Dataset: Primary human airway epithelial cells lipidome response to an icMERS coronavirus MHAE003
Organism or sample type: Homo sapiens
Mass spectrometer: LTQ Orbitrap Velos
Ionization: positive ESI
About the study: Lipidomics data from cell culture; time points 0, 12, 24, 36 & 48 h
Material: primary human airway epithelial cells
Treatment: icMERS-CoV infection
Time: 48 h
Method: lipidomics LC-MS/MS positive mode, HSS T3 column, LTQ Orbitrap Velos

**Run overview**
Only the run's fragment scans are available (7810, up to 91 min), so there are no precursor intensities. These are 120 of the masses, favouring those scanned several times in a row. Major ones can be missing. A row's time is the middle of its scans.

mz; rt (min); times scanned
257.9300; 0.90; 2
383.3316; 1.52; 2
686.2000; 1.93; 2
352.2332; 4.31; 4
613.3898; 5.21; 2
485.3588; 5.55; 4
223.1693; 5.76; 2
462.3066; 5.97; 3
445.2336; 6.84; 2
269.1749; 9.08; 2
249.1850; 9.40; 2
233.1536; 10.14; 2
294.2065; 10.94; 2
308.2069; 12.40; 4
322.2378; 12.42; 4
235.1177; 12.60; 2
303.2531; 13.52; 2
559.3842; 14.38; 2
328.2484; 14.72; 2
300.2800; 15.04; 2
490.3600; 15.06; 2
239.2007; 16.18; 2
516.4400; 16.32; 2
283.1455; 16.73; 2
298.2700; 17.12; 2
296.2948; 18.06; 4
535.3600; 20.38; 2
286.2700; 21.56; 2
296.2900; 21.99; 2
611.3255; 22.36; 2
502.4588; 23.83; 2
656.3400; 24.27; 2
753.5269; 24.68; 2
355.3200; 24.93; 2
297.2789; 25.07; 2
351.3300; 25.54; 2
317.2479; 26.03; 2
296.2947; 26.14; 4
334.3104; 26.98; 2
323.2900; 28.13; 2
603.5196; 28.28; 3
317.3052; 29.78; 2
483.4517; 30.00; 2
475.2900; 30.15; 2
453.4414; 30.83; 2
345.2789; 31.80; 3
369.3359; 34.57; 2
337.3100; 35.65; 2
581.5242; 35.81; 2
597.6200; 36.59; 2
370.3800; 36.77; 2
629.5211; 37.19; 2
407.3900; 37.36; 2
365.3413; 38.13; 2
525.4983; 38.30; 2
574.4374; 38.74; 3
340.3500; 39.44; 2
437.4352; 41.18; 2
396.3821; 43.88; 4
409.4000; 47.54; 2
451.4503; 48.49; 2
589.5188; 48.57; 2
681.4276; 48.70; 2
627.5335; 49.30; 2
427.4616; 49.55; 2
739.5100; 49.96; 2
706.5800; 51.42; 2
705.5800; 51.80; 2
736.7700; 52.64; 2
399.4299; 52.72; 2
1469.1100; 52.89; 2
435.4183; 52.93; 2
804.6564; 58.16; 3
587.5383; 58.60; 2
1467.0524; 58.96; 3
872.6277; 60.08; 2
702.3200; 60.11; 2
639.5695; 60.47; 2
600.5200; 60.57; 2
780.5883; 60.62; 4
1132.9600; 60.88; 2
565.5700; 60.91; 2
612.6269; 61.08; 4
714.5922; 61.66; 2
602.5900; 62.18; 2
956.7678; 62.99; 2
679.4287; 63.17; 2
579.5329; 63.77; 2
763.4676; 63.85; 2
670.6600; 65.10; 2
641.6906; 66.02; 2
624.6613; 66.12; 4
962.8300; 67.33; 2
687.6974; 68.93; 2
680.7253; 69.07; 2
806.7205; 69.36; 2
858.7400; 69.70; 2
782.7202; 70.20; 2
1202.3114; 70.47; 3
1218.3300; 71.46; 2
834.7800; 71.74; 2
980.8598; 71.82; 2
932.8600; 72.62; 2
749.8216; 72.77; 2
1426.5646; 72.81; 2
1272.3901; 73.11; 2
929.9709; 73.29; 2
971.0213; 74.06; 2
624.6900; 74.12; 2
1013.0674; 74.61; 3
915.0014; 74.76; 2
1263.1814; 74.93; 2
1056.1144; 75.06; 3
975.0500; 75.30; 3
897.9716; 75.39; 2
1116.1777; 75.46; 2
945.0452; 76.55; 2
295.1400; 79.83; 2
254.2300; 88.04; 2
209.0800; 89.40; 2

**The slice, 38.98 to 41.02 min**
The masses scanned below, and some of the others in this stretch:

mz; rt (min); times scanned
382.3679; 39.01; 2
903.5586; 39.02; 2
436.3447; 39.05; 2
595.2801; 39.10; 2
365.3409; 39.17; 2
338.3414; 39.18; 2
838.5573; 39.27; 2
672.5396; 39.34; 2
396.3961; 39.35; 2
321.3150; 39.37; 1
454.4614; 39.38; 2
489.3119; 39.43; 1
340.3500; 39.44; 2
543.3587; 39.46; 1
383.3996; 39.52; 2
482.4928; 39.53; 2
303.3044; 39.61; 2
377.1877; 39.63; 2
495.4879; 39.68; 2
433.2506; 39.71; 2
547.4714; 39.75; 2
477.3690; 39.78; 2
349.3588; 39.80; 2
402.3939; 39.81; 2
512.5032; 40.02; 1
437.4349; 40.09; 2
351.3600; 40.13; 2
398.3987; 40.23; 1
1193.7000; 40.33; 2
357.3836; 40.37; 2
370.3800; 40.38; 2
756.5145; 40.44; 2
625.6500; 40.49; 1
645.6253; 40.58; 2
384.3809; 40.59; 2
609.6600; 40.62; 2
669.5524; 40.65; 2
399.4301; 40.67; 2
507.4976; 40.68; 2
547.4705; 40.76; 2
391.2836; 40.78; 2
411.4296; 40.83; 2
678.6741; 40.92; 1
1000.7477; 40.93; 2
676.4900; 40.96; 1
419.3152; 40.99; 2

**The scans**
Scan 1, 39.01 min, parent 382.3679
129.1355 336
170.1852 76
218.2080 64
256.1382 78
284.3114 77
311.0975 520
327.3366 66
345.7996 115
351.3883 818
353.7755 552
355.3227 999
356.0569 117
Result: The ion is C24H48NO2+. A better scan would help confirm this. Much of the strong signal is not assigned to this ion.

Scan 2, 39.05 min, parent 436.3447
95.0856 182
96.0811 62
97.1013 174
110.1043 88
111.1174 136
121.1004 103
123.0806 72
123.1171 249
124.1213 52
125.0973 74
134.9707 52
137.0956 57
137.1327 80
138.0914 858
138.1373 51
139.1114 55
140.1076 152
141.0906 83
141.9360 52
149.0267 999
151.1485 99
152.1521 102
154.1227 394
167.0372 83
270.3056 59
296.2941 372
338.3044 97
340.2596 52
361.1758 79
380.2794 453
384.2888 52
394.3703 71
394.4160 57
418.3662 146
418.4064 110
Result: By mass alone: 151.1485 C11H19+, 140.1076 C8H14NO+, 137.1327 C10H17+, 123.1171 C9H15+, 111.1174 C8H15+, 97.1013 C7H13+, 96.0811 C6H10N+, 95.0856 C7H11+.

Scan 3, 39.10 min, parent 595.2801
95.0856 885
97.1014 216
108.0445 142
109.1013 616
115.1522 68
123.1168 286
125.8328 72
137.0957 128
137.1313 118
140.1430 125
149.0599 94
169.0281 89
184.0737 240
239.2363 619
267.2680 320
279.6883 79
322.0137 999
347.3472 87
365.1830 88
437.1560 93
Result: By mass alone: 140.1430 C9H18N+, 123.1168 C9H15+, 109.1013 C8H13+, 97.1014 C7H13+, 95.0856 C7H11+.

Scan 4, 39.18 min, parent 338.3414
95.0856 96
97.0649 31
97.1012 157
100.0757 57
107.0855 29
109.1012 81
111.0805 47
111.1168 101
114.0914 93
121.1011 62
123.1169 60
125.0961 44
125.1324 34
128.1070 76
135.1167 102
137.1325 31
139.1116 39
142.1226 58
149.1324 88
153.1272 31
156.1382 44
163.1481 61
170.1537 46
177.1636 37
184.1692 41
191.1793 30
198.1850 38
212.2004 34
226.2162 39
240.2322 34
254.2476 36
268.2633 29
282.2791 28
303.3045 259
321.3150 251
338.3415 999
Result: Lipid FA 22:1 amide (C22H43NO, [M+H]+), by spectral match. The chain is known only by its carbons and double bonds.
Peak assignments:
  95.0856 C7H11+
  97.0649 C6H9O+
  97.1012 C7H13+
  100.0757 C5H10NO+
  107.0855 C8H11+
  109.1012 C8H13+
  111.0805 C7H11O+
  111.1168 C8H15+
  114.0914 C6H12NO+
  121.1011 C9H13+
  123.1169 C9H15+
  125.0961 C8H13O+
  125.1324 C9H17+
  128.1070 C7H14NO+
  135.1167 C10H15+
  137.1325 C10H17+
  139.1116 C9H15O+
  142.1226 C8H16NO+
  149.1324 C11H17+
  153.1272 C10H17O+
  156.1382 C9H18NO+
  163.1481 C12H19+
  170.1537 C10H20NO+
  177.1636 C13H21+
  184.1692 C11H22NO+
  198.1850 C12H24NO+
  212.2004 C13H26NO+
  226.2162 C14H28NO+
  240.2322 C15H30NO+ loss of C7H14
  254.2476 C16H32NO+ loss of C6H12
  268.2633 C17H34NO+ loss of C5H10
  282.2791 C18H36NO+ loss of C4H8
  303.3045 C22H39+ loss of H2O + NH3
  321.3150 C22H41O+ loss of NH3
  338.3415 C22H44NO+ precursor

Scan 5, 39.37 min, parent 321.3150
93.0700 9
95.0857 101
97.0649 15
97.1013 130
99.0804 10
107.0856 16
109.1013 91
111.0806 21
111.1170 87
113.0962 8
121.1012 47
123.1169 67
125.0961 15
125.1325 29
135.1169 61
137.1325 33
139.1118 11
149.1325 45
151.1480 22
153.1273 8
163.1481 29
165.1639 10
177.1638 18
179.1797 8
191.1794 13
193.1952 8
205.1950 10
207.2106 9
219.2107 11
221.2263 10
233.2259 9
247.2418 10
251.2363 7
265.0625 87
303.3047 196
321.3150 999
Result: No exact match. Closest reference: Lactobacillic acid, CCCCCCC1CC1CCCCCCCCCC(=O)O ([M+H-H2O]+ 279.2682), shifted by +42.0470 (+C3H6). (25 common, 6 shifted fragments) Ion formula C22H41O+.
Peak assignments:
  93.0700 C7H9+
  95.0857 C7H11+
  97.0649 C6H9O+
  97.1013 C7H13+
  99.0804 C6H11O+
  107.0856 C8H11+
  109.1013 C8H13+
  111.0806 C7H11O+
  111.1170 C8H15+
  113.0962 C7H13O+
  121.1012 C9H13+
  123.1169 C9H15+
  125.0961 C8H13O+
  125.1325 C9H17+
  135.1169 C10H15+
  137.1325 C10H17+
  139.1118 C9H15O+
  149.1325 C11H17+
  151.1480 C11H19+
  153.1273 C10H17O+
  163.1481 C12H19+
  165.1639 C12H21+
  177.1638 C13H21+
  179.1797 C13H23+
  191.1794 C14H23+
  193.1952 C14H25+
  205.1950 C15H25+
  207.2106 C15H27+
  219.2107 C16H27+
  221.2263 C16H29+
  233.2259 C17H29+ loss of C5H12O
  247.2418 C18H31+ loss of C4H10O
  251.2363 C17H31O+ loss of C5H10
  303.3047 C22H39+ loss of H2O
  321.3150 C22H41O+ precursor

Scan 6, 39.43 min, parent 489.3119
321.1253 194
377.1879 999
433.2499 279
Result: C29H46O4P+; most likely C29H45O4P as [M+H]+. No structure assigned. Confidence 0.92.
Possible structures for C29H45O4P [M+H]+ (probability):
  bis(2,4-ditert-butylphenyl) methyl phosphate, COP(=O)(Oc1ccc(C(C)(C)C)cc1C(C)(C)C)Oc1ccc(C(C)(C)C)cc1C(C)(C)C (0.31)
  not listed (0.69)
Peak assignments:
  321.1253 C17H22O4P+
  377.1879 C21H30O4P+
  433.2499 C25H38O4P+ loss of C4H8

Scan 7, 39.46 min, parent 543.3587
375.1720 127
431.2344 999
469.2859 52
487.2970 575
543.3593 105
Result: C33H52O4P+; most likely C33H51O4P as [M+H]+. No structure assigned. Confidence 0.91.
Possible structures for C33H51O4P [M+H]+ (probability):
  CCC(C)OP1(=O)Oc2c(cc(C(C)(C)C)cc2C(C)(C)C)Cc2cc(C(C)(C)C)cc(C(C)(C)C)c2O1 (0.14)
  not listed (0.86)
Peak assignments:
  375.1720 C21H28O4P+
  431.2344 C25H36O4P+
  469.2859 C29H42O3P+ loss of C4H10O
  487.2970 C29H44O4P+ loss of C4H8
  543.3593 C33H52O4P+ precursor

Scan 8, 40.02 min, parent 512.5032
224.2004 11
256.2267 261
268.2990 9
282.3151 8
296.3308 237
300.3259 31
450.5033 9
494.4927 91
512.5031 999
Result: C32H66NO3+; most likely C32H65NO3 as [M+H]+. No structure assigned. Confidence 0.87. Likely class: Fatty Acyls.
Peak assignments:
  224.2004 C14H26NO+
  256.2267 C15H30NO2+
  296.3308 C20H42N+
  300.3259 C19H42NO+
  494.4927 C32H64NO2+ loss of H2O
  512.5031 C32H66NO3+ precursor

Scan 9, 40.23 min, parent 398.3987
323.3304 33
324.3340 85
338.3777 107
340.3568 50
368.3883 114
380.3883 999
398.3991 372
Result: C25H52NO2+; most likely C25H51NO2 as [M+H]+. No structure assigned. Confidence 0.83.
Possible structures for C25H51NO2 [M+H]+ (probability):
  N-(3-hydroxypropyl)docosanamide, CCCCCCCCCCCCCCCCCCCCCC(=O)NCCCO (0.35)
  N-(2-hydroxypropyl)docosanamide, CCCCCCCCCCCCCCCCCCCCCC(=O)NCC(C)O (0.08)
  not listed (0.57)
Peak assignments:
  338.3777 C23H48N+ loss of C2H4O2
  340.3568 C22H46NO+ loss of C3H6O
  368.3883 C24H50NO+ loss of CH2O
  380.3883 C25H50NO+ loss of H2O
  398.3991 C25H52NO2+ precursor

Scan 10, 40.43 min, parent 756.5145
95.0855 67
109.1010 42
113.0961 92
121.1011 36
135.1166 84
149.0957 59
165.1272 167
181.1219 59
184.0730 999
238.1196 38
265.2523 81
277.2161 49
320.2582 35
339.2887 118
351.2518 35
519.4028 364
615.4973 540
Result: The ion is C41H75NO9P+. Confidence 0.93. Likely class: Glycerophospholipids.
Peak assignments:
  95.0855 C7H11+
  109.1010 C8H13+
  113.0961 C7H13O+
  135.1166 C10H15+
  149.0957 C10H13O+
  165.1272 C11H17O+
  181.1219 C11H17O2+
  184.0730 C5H15NO4P+
  265.2523 C18H33O+
  277.2161 C18H29O2+
  339.2887 C21H39O3+
  519.4028 C32H55O5+
  615.4973 C39H67O5+

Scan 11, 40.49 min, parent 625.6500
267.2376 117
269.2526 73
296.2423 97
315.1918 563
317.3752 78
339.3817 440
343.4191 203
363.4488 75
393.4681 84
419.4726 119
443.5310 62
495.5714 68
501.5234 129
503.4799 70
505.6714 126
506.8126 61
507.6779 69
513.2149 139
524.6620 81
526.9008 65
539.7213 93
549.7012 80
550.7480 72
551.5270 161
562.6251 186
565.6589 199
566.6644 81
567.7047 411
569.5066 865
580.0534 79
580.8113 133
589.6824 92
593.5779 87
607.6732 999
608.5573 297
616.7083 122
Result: Best ion formula, uncertain: C40H83N2O2+. What was isolated is the M+2 isotope of that ion.

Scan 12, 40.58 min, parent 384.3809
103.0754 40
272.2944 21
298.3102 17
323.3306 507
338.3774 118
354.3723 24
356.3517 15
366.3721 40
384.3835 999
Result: C24H50NO2+; most likely C24H49NO2 as [M+H]+. No structure assigned. Confidence 0.95.
Possible structures for C24H49NO2 [M+H]+ (probability):
  NAE 22:0, CCCCCCCCCCCCCCCCCCCCCC(=O)NCCO (0.13)
  not listed (0.87)
Peak assignments:
  103.0754 C5H11O2+
  272.2944 C17H38NO+
  323.3306 C22H43O+ loss of C2H7NO
  338.3774 C23H48N+ loss of CH2O2
  354.3723 C23H48NO+ loss of CH2O
  366.3721 C24H48NO+ loss of H2O
  384.3835 C24H50NO2+ precursor

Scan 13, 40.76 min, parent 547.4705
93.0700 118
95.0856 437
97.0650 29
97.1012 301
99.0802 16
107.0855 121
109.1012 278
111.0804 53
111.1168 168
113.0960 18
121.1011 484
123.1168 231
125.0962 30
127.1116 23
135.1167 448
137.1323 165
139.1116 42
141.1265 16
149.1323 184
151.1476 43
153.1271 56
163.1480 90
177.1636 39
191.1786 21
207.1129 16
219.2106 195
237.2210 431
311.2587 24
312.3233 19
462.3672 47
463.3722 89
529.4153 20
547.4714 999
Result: C35H63O4+; most likely C35H64O5 as [M+H-H2O]+. No structure assigned. Confidence 0.91. Likely class: Glycerolipids.
Peak assignments:
  93.0700 C7H9+
  95.0856 C7H11+
  97.0650 C6H9O+
  97.1012 C7H13+
  107.0855 C8H11+
  109.1012 C8H13+
  111.0804 C7H11O+
  111.1168 C8H15+
  121.1011 C9H13+
  123.1168 C9H15+
  125.0962 C8H13O+
  127.1116 C8H15O+
  135.1167 C10H15+
  137.1323 C10H17+
  139.1116 C9H15O+
  149.1323 C11H17+
  151.1476 C11H19+
  153.1271 C10H17O+
  163.1480 C12H19+
  177.1636 C13H21+
  191.1786 C14H23+
  219.2106 C16H27+
  237.2210 C16H29O+
  311.2587 C19H35O3+
  547.4714 C35H63O4+ precursor

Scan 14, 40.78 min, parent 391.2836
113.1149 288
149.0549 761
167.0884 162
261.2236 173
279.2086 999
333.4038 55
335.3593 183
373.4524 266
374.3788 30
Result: Best ion formula, uncertain: C24H39O4+. Much of the strong signal is not assigned to this ion.

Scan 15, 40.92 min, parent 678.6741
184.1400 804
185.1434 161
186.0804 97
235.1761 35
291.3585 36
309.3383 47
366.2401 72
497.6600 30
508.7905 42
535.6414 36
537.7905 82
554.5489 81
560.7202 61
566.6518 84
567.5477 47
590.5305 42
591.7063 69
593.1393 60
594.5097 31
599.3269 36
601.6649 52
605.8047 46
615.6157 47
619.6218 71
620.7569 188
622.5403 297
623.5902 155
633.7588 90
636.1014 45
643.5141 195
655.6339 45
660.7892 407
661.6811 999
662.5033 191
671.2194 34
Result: Best ion formula, uncertain: C44H88NO3+. Much of the strong signal is not assigned to this ion.

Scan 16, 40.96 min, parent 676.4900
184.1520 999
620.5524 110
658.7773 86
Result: Best ion formula, uncertain: C36H71NO8P+. A better scan would help confirm this. Much of the strong signal is not assigned to this ion.

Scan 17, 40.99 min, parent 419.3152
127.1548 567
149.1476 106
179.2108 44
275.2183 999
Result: Best ion formula, uncertain: C26H43O4+. A better scan would help confirm this. Much of the strong signal is not assigned to this ion.

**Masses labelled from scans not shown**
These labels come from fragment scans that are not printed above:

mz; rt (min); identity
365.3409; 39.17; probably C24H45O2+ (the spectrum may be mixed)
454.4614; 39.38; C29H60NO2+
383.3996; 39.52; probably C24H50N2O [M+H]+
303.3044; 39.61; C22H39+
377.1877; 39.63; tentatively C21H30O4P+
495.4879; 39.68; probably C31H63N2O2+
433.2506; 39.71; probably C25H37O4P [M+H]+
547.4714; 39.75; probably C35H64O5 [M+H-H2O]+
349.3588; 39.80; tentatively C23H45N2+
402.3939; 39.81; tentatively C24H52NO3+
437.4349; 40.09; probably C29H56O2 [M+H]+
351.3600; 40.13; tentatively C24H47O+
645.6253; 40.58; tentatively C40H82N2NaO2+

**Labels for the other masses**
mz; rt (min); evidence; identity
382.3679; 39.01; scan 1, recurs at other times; probably C24H48NO2+ (the spectrum may be mixed) (perhaps background, or a peak's tail)
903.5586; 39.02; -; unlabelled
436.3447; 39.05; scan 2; unlabelled
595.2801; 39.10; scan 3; unlabelled
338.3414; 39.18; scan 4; putatively FA 22:1 amide, C22H43NO [M+H]+, usually a lab contaminant
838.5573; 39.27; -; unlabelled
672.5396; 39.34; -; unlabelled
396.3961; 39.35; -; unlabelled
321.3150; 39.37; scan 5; C22H41O+
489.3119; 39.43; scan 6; probably C29H45O4P [M+H]+
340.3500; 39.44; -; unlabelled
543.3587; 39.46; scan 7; probably C33H51O4P [M+H]+
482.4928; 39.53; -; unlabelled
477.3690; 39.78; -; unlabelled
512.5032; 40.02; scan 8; probably C32H65NO3 [M+H]+
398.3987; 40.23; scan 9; probably C25H51NO2 [M+H]+
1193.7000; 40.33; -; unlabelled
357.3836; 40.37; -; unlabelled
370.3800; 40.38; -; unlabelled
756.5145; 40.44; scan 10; C41H75NO9P+
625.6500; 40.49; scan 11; perhaps an isotope peak of C40H83N2O2+
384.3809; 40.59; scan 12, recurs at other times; probably C24H49NO2 [M+H]+ (perhaps background, or a peak's tail)
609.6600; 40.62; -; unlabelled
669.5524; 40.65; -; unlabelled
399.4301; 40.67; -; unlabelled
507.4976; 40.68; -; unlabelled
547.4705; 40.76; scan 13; probably C35H64O5 [M+H-H2O]+
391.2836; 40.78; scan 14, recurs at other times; tentatively C24H39O4+ (the spectrum may be mixed) (perhaps background, or a peak's tail)
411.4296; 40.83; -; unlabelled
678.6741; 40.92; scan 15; tentatively C44H88NO3+ (the spectrum may be mixed)
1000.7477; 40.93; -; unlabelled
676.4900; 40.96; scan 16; tentatively C36H71NO8P+ (the spectrum may be mixed)
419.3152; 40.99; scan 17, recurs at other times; tentatively C26H43O4+ (the spectrum may be mixed) (perhaps background, or a peak's tail)